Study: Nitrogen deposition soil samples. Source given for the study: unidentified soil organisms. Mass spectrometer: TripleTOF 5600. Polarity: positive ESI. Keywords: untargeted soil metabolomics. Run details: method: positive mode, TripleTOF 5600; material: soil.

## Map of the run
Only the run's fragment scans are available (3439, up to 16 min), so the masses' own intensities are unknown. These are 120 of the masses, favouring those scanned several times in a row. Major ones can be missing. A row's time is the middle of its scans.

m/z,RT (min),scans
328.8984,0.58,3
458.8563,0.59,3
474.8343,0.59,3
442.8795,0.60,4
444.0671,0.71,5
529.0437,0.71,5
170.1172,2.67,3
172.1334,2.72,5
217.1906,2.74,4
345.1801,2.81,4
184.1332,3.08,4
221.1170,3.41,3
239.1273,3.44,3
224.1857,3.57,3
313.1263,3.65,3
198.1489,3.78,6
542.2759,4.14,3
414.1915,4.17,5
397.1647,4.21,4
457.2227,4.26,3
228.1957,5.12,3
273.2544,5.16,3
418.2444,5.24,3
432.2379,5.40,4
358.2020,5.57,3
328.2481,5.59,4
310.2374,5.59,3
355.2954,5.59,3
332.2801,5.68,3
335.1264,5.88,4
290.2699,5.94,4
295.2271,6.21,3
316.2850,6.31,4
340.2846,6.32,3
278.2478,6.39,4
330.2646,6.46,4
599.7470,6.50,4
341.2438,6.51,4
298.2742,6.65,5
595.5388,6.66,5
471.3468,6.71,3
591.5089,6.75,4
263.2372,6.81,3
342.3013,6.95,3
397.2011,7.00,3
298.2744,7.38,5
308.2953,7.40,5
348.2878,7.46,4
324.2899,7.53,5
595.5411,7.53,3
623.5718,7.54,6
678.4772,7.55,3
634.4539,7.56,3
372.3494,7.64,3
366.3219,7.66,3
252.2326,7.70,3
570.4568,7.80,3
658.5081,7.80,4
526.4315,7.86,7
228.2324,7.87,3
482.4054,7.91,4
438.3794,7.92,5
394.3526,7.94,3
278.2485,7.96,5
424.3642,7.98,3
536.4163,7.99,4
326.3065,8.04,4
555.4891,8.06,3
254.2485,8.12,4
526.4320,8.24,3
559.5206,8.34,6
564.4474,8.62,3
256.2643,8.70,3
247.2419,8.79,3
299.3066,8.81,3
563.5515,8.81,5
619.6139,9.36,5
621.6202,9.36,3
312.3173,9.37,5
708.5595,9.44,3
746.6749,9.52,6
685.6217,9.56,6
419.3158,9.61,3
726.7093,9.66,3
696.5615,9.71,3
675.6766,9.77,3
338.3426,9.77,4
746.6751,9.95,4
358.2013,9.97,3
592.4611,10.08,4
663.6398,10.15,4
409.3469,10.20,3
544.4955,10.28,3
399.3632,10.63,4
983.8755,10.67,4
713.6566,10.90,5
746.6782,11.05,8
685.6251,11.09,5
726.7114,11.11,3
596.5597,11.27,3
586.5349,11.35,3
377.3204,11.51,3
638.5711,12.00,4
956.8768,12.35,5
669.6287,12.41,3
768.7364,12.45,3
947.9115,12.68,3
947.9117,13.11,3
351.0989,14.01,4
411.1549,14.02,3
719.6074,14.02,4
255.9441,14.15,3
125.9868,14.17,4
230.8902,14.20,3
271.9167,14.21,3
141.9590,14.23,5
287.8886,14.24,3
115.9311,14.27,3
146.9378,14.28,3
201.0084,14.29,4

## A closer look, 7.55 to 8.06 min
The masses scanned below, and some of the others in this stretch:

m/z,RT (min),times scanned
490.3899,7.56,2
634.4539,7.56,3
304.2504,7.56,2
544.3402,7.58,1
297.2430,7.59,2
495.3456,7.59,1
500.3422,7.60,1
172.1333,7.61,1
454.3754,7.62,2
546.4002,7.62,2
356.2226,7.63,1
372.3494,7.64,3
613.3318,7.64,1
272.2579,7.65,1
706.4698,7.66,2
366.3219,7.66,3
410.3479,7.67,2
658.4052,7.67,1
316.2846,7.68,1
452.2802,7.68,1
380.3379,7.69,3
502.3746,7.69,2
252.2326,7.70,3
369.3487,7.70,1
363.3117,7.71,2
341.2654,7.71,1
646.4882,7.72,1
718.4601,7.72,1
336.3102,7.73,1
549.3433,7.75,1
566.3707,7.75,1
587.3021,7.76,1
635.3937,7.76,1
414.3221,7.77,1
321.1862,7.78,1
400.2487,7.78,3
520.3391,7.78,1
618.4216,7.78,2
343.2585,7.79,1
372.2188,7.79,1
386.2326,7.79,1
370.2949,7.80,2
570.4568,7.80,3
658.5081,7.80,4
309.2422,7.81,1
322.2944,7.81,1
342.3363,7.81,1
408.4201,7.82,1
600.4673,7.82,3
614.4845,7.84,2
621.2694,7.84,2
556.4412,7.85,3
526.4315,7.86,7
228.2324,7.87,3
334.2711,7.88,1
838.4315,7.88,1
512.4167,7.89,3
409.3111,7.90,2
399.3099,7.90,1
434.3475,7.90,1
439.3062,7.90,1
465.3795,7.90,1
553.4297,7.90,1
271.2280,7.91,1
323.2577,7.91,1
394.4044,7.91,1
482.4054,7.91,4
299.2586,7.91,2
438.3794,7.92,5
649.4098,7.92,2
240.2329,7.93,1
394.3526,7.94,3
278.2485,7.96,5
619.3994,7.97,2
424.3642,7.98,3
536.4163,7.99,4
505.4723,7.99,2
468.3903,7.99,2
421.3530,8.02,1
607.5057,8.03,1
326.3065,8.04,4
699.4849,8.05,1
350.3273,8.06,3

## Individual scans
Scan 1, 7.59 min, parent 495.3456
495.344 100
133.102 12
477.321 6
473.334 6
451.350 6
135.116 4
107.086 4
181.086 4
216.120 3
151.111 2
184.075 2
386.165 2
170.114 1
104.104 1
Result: Ion C30H48NaO4+, likely [M+Na]+ of C30H48O4; structure open. (p = 0.92). Likely class: Prenol lipids. This ion alone may not settle the call.
Assigned peaks:
107.086: C8H11+
133.102: C10H13+
151.111: C10H15O+
181.086: C10H13O3+
495.344: C30H48NaO4+ precursor

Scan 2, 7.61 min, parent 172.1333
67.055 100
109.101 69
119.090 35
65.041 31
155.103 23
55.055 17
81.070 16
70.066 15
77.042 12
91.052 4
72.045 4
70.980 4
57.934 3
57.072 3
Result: Composition C9H18NO2+; not identified further. (p = 1.00).
Assigned peaks:
55.055: C4H7+ (C5H11NO2 lost)
67.055: C5H7+ (C4H11NO2 lost)
81.070: C6H9+ (C3H9NO2 lost)
109.101: C8H13+ (CH5NO2 lost)

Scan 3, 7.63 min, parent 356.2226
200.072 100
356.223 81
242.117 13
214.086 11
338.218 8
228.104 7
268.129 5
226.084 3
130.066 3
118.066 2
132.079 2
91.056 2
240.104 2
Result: Composition C22H30NO3+; not identified further. (p = 1.00). Likely class: Pyridines and derivatives.
Assigned peaks:
200.072: C12H10NO2+ (C10H20O lost)
214.086: C13H12NO2+ (C9H18O lost)
228.104: C14H14NO2+ (C8H16O lost)
242.117: C15H16NO2+ (C7H14O lost)
356.223: C22H30NO3+ precursor

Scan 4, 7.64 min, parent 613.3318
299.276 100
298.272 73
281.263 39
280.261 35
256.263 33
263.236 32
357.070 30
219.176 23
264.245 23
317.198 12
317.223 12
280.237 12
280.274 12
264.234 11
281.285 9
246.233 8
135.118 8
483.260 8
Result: Fragments with one fitting formula: 135.118 C10H15+.

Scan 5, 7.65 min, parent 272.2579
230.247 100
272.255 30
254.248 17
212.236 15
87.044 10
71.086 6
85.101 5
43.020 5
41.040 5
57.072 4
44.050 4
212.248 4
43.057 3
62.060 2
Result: [M+H]+ of C16H33NO2; a weak lead is N-dodecyl-N-(2-hydroxyethyl)acetamide, CCCCCCCCCCCCN(CCO)C(C)=O or something close to it. (p = 0.67). Likely class: Carboxylic acids and derivatives.
Assigned peaks:
71.086: C5H11+
85.101: C6H13+ (C10H21NO2 lost)
87.044: C4H7O2+ (C12H27N lost)
212.236: C14H30N+ (C2H4O2 lost)
230.247: C14H32NO+ (C2H2O lost)
254.248: C16H32NO+ (H2O lost)

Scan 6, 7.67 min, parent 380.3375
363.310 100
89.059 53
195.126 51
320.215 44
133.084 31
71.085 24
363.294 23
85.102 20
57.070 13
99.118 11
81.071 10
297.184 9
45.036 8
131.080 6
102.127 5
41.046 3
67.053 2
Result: Likely 3,6,9,12-Tetraoxatetracosan-1-ol, CCCCCCCCCCCCOCCOCCOCCOCCO or a close isomer (C20H42O5, [M+NH4]+). (p = 0.76). Likely class: Organooxygen compounds.
Assigned peaks:
57.070: C4H9+
71.085: C5H11+
81.071: C6H9+
85.102: C6H13+
99.118: C7H15+
363.310: C20H43O5+ (NH3 lost)

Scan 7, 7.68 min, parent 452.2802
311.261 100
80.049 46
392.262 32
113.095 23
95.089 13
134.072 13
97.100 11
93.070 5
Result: [M+H]+ of LPE 16:1, C21H42NO7P (rule-based lipid annotation).
Assigned peaks:
80.049: C5H6N+
93.070: C7H9+
97.100: C7H13+
113.095: C7H13O+
311.261: C19H35O3+ (C2H8NO4P lost)

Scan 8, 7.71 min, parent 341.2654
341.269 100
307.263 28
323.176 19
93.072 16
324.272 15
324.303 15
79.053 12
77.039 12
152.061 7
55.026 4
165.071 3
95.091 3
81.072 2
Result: Tentative composition C18H38NaO4+. This ion alone may not settle the call.

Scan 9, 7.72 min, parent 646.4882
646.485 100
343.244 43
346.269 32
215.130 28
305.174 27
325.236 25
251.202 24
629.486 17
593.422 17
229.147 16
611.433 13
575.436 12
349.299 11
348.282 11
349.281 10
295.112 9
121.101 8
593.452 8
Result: Unknown.

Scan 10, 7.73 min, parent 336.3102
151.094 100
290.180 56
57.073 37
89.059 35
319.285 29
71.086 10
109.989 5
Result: Tentative composition C18H42NO4+. A better scan would help confirm this. Some main peaks are unassigned, so the spectrum may be mixed.

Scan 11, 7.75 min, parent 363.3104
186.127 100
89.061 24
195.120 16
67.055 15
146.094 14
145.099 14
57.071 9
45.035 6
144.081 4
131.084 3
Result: Appears at about the same time as scan 6, and the two masses fit one molecule, C20H42O5, as [M+NH4]+ there and [M+H]+ here. That would make the ion C20H43O5+.
Assigned peaks:
57.071: C4H9+
67.055: C5H7+

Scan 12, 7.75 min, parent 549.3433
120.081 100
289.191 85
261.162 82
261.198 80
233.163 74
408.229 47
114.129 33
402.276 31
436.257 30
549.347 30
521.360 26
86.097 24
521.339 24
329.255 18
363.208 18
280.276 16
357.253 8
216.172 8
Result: Ion C32H45N4O4+, likely [M+H]+ of C32H44N4O4; structure open. (p = 0.93). Likely class: Carboxylic acids and derivatives.
Assigned peaks:
86.097: C5H12N+
114.129: C7H16N+
120.081: C8H10N+
216.172: C10H22N3O2+
261.162: C15H21N2O2+
261.198: C16H25N2O+
280.276: C17H34N3+
289.191: C17H25N2O2+
329.255: C16H33N4O3+
363.208: C23H27N2O2+ (C9H18N2O2 lost)
402.276: C23H36N3O3+ (C9H9NO lost)
408.229: C24H30N3O3+ (C8H15NO lost)
436.257: C26H34N3O3+ (C6H11NO lost)
549.347: C32H45N4O4+ precursor

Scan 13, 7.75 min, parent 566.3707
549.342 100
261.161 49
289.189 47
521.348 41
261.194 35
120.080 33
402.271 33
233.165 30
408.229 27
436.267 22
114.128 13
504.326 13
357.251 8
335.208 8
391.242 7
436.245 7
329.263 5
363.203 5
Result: Elutes with scan 12, and together they fit one molecule, C32H44N4O4, as [M+H]+ there and [M+NH4]+ here. The ion is then C32H48N5O4+.
Assigned peaks:
114.128: C7H16N+
120.080: C8H10N+
233.165: C14H21N2O+
261.161: C15H21N2O2+
261.194: C11H25N4O3+
289.189: C12H25N4O4+
335.208: C17H27N4O3+
363.203: C18H27N4O4+
504.326: C31H42N3O3+ (CH6N2O lost)
521.348: C31H45N4O3+ (CH3NO lost)
549.342: C32H45N4O4+ (NH3 lost)

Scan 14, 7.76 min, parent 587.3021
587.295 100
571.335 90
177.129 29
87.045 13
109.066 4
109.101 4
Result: Elutes with scan 12, and the two masses fit one molecule, C32H44N4O4, as [M+H]+ there and [M+K]+ here. The ion is then C32H44KN4O4+.

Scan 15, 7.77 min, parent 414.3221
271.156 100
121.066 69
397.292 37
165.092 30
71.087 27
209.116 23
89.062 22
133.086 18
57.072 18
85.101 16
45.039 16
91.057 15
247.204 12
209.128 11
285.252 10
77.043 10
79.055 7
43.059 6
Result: Ion C23H44NO5+, likely [M+NH4]+ of C23H40O5; structure open. (p = 0.95).
Assigned peaks:
57.072: C4H9+
79.055: C6H7+
85.101: C6H13+
121.066: C8H9O+
165.092: C10H13O2+
209.116: C12H17O3+
271.156: C14H23O5+ (C9H21N lost)

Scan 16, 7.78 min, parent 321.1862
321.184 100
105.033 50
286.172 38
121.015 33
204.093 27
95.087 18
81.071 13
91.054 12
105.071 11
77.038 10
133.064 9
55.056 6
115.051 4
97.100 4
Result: Fragments with one fitting formula: 105.071 C8H9+, 81.071 C6H9+.

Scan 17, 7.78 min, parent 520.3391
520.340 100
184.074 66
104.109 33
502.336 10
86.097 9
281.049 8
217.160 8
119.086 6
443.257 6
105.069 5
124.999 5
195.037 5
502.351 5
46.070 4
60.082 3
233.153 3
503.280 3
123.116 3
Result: Tentative: LPC 18:2 (C26H50NO7P, [M+H]+). Belongs to lysophosphatidylcholine.
Assigned peaks:
86.097: C5H12N+
104.109: C5H14NO+
124.999: C2H6O4P+
184.074: C5H15NO4P+
443.257: C23H40O6P+
520.340: C26H51NO7P+ precursor

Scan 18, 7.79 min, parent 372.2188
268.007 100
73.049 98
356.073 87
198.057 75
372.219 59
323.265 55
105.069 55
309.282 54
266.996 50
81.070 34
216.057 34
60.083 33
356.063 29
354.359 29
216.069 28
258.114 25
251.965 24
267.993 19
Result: Fragments with one fitting formula: 81.070 C6H9+.

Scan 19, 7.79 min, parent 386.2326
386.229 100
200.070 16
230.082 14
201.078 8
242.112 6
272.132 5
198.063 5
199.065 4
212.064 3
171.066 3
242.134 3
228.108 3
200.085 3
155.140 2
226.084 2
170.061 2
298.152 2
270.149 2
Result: Unknown.

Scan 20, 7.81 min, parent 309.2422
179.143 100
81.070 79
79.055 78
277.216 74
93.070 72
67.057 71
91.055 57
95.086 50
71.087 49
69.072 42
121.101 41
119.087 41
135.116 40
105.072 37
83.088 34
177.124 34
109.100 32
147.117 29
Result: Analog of FA 18:3;O; mass difference +14.0157, +CH2. Formula C19H32O3, [M+H]+. The formula is firmer than the structure.
Assigned peaks:
79.055: C6H7+
81.070: C6H9+
91.055: C7H7+
93.070: C7H9+
95.086: C7H11+
109.100: C8H13+
119.087: C9H11+ (C10H22O3 lost)
121.101: C9H13+ (C10H20O3 lost)
135.116: C10H15+ (C9H18O3 lost)
147.117: C11H15+ (C8H18O3 lost)
179.143: C12H19O+ (C7H14O2 lost)
277.216: C18H29O2+ (CH4O lost)

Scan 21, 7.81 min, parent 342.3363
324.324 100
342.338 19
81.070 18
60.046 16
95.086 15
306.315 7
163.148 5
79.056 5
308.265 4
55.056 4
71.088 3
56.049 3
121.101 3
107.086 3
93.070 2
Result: Ion C21H44NO2+, likely [M+H]+ of C21H43NO2; structure open.

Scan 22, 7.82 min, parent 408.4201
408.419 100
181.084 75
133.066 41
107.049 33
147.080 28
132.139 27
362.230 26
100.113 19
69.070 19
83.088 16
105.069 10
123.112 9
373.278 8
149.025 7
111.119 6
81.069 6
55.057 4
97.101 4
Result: Fragments with one fitting formula: 132.139 C7H18NO+, 100.113 C6H14N+, 97.101 C7H13+, 69.070 C5H9+.

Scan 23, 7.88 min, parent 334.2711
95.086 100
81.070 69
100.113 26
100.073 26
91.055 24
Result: Fragments with one fitting formula: 100.113 C6H14N+, 95.086 C7H11+, 91.055 C7H7+. Commonly read as 91.055 (benzyl or tropylium), though other structures fit.

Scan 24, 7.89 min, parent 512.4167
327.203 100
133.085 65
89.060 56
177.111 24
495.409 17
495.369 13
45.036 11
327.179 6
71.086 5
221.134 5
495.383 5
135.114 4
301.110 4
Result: Ion C26H58NO8+, likely [M+NH4]+ of C26H54O8; structure open. (p = 0.92). Likely class: Organooxygen compounds.
Assigned peaks:
71.086: C5H11+
89.060: C4H9O2+
133.085: C6H13O3+
177.111: C8H17O4+
327.203: C14H31O8+ (C12H27N lost)

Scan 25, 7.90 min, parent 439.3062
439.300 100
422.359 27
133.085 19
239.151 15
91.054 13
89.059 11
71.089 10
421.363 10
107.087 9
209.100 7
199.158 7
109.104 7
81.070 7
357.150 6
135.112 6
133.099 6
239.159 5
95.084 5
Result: Fragments with one fitting formula: 135.112 C5H15N2O2+, 89.059 C4H9O2+, 81.070 C6H9+. Commonly read as 89.059 (polyethylene glycol unit), though other structures fit.

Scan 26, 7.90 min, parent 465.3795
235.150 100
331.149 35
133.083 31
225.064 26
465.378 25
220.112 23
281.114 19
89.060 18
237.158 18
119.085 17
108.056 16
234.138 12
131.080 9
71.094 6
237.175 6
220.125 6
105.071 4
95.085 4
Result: Tentative composition C25H53O7+. A better scan would help confirm this.

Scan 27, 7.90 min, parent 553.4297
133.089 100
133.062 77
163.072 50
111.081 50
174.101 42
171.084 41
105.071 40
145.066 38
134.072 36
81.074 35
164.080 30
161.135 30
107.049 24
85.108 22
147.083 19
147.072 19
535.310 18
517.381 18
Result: Tentative composition C29H61O9+. This ion alone may not settle the call.

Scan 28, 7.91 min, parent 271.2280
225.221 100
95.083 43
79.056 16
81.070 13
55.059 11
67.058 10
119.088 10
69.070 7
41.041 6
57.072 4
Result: Tentative composition C16H31O3+. This ion alone may not settle the call. (p = 0.57).
Assigned peaks:
69.070: C5H9+
81.070: C6H9+ (C10H22O3 lost)
225.221: C15H29O+ (CH2O2 lost)

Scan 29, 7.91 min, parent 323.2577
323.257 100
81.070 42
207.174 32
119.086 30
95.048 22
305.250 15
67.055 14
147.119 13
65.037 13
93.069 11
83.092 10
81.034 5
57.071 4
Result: Tentative composition C20H35O3+. (p = 0.73).
Assigned peaks:
57.071: C4H9+
65.037: C5H5+
67.055: C5H7+
81.034: C5H5O+
81.070: C6H9+
93.069: C7H9+
119.086: C9H11+
147.119: C11H15+ (C9H20O3 lost)
207.174: C14H23O+ (C6H12O2 lost)
305.250: C20H33O2+ (H2O lost)
323.257: C20H35O3+ precursor

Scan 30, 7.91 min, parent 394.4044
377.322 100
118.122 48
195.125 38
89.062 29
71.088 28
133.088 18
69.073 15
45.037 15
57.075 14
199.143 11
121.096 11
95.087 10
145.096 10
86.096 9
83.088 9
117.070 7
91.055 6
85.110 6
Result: Fragments with one fitting formula: 121.096 C4H13N2O2+, 118.122 C6H16NO+, 95.087 C7H11+, 91.055 C7H7+, 86.096 C5H12N+.

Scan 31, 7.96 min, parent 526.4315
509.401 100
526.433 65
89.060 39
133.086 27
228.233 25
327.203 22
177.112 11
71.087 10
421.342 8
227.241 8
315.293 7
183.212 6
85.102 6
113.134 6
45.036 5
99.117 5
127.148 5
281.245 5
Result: Composition C27H60NO8+; not identified further. (p = 0.99). Likely class: Organooxygen compounds.
Assigned peaks:
71.087: C5H11+
85.102: C6H13+
99.117: C7H15+
113.134: C8H17+
127.148: C9H19+
183.212: C13H27+
228.233: C14H30NO+
327.203: C14H31O8+ (C13H29N lost)
509.401: C27H57O8+ (NH3 lost)
526.433: C27H60NO8+ precursor

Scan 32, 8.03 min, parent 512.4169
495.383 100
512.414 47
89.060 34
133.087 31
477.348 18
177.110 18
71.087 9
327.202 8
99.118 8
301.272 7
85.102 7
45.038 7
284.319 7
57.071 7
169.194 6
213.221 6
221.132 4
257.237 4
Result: Composition C26H58NO8+; not identified further.

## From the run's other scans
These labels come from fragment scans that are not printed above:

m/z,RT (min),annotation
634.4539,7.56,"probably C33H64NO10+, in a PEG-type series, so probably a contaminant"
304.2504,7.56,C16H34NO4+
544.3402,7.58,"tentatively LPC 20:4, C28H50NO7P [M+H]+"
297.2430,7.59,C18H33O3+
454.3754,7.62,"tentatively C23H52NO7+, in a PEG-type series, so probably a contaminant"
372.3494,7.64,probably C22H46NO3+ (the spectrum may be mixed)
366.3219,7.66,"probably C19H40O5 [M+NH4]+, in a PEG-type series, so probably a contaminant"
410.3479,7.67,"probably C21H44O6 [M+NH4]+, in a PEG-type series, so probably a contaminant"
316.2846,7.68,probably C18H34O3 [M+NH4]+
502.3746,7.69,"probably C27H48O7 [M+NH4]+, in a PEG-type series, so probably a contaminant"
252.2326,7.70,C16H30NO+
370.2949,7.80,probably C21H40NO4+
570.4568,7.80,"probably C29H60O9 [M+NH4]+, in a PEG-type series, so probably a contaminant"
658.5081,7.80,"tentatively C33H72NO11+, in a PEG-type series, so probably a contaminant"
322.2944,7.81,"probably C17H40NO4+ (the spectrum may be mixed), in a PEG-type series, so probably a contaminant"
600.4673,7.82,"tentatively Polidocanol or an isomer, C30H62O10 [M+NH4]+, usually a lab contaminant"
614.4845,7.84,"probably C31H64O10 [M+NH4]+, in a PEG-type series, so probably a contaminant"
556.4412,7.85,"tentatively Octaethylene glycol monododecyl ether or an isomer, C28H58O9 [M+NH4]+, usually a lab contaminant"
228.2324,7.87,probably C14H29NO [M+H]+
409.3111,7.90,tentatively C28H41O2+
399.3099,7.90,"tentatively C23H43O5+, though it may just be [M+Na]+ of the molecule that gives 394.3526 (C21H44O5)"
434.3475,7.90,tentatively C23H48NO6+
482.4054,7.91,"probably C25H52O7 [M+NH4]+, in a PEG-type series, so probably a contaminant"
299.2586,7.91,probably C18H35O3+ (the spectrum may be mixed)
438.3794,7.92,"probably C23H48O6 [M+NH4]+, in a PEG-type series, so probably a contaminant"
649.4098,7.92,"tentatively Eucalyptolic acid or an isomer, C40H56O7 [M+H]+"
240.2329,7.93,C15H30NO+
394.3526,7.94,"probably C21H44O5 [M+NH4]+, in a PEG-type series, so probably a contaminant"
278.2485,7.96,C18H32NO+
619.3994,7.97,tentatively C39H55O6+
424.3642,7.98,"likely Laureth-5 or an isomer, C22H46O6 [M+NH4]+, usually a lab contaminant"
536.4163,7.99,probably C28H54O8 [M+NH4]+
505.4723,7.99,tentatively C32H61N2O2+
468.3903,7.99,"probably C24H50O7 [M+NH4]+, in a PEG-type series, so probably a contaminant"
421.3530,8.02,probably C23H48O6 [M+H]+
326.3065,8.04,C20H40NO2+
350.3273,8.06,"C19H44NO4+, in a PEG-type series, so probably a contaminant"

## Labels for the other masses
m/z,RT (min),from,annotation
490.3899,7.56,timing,probably [M+NH4]+ of the molecule that gives 495.3456 (C30H48O4)
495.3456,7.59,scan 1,probably C30H48O4 [M+Na]+
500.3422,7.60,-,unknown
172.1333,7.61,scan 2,C9H18NO2+
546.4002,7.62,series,"likely a PEG-type polymer or detergent, in a series 44.026 Da apart in neutral mass"
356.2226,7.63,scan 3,C22H30NO3+
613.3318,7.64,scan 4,unknown
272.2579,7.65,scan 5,"tentatively N-dodecyl-N-(2-hydroxyethyl)acetamide or an isomer, C16H33NO2 [M+H]+, usually a lab contaminant"
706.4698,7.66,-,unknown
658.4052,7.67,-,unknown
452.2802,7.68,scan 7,"LPE 16:1, C21H42NO7P [M+H]+"
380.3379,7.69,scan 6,"likely 3,6,9,12-Tetraoxatetracosan-1-ol or an isomer, C20H42O5 [M+NH4]+, usually a lab contaminant"
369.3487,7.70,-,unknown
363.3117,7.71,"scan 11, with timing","probably [M+H]+ of the molecule that gives 380.3379 (likely 3,6,9,12-Tetraoxatetracosan-1-ol or an isomer), usually a lab contaminant"
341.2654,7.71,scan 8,tentatively C18H38NaO4+
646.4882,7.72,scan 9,unknown
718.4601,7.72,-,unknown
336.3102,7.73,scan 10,"tentatively C18H42NO4+ (the spectrum may be mixed), in a PEG-type series, so probably a contaminant"
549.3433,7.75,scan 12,probably C32H44N4O4 [M+H]+
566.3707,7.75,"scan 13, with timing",probably [M+NH4]+ of the molecule that gives 549.3433 (C32H44N4O4)
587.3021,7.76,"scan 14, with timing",probably [M+K]+ of the molecule that gives 549.3433 (C32H44N4O4)
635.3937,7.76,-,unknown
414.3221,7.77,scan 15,probably C23H40O5 [M+NH4]+
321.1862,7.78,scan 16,unknown
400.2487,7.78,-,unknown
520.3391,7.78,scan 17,"tentatively LPC 18:2 or an isomer, C26H50NO7P [M+H]+"
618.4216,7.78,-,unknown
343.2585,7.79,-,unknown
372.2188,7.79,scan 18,unknown
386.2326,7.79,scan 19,unknown
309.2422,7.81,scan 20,probably C19H32O3 [M+H]+
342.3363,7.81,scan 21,probably C21H43NO2 [M+H]+
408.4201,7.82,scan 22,unknown
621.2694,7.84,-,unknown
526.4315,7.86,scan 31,"C27H60NO8+, in a PEG-type series, so probably a contaminant"
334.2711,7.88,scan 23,unknown
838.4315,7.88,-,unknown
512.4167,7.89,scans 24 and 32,"probably C26H54O8 [M+NH4]+, in a PEG-type series, so probably a contaminant"
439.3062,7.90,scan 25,unknown
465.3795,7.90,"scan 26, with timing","probably [M+H]+ of the molecule that gives 482.4054 (C25H52O7), in a PEG-type series, so probably a contaminant"
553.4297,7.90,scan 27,tentatively C29H61O9+
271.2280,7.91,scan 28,tentatively C16H31O3+
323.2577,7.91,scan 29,tentatively C20H35O3+
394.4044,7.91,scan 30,unknown
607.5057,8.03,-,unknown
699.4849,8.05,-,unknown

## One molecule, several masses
- At 7.59 min, 2 masses probably come from one molecule, C30H48O4: 495.3456 [M+Na]+ and 490.3899 [M+NH4]+.
- At 7.69 min, 2 masses probably come from one molecule, likely 3,6,9,12-Tetraoxatetracosan-1-ol or an isomer (C20H42O5), usually a lab contaminant: 380.3379 [M+NH4]+ and 363.3117 [M+H]+.
- At 7.75 min, 3 masses probably come from one molecule, C32H44N4O4: 549.3433 [M+H]+, 566.3707 [M+NH4]+ and 587.3021 [M+K]+.
- At 7.91 min, 2 masses probably come from one molecule, C25H52O7, in a PEG-type series, so probably a contaminant: 482.4054 [M+NH4]+ and 465.3795 [M+H]+.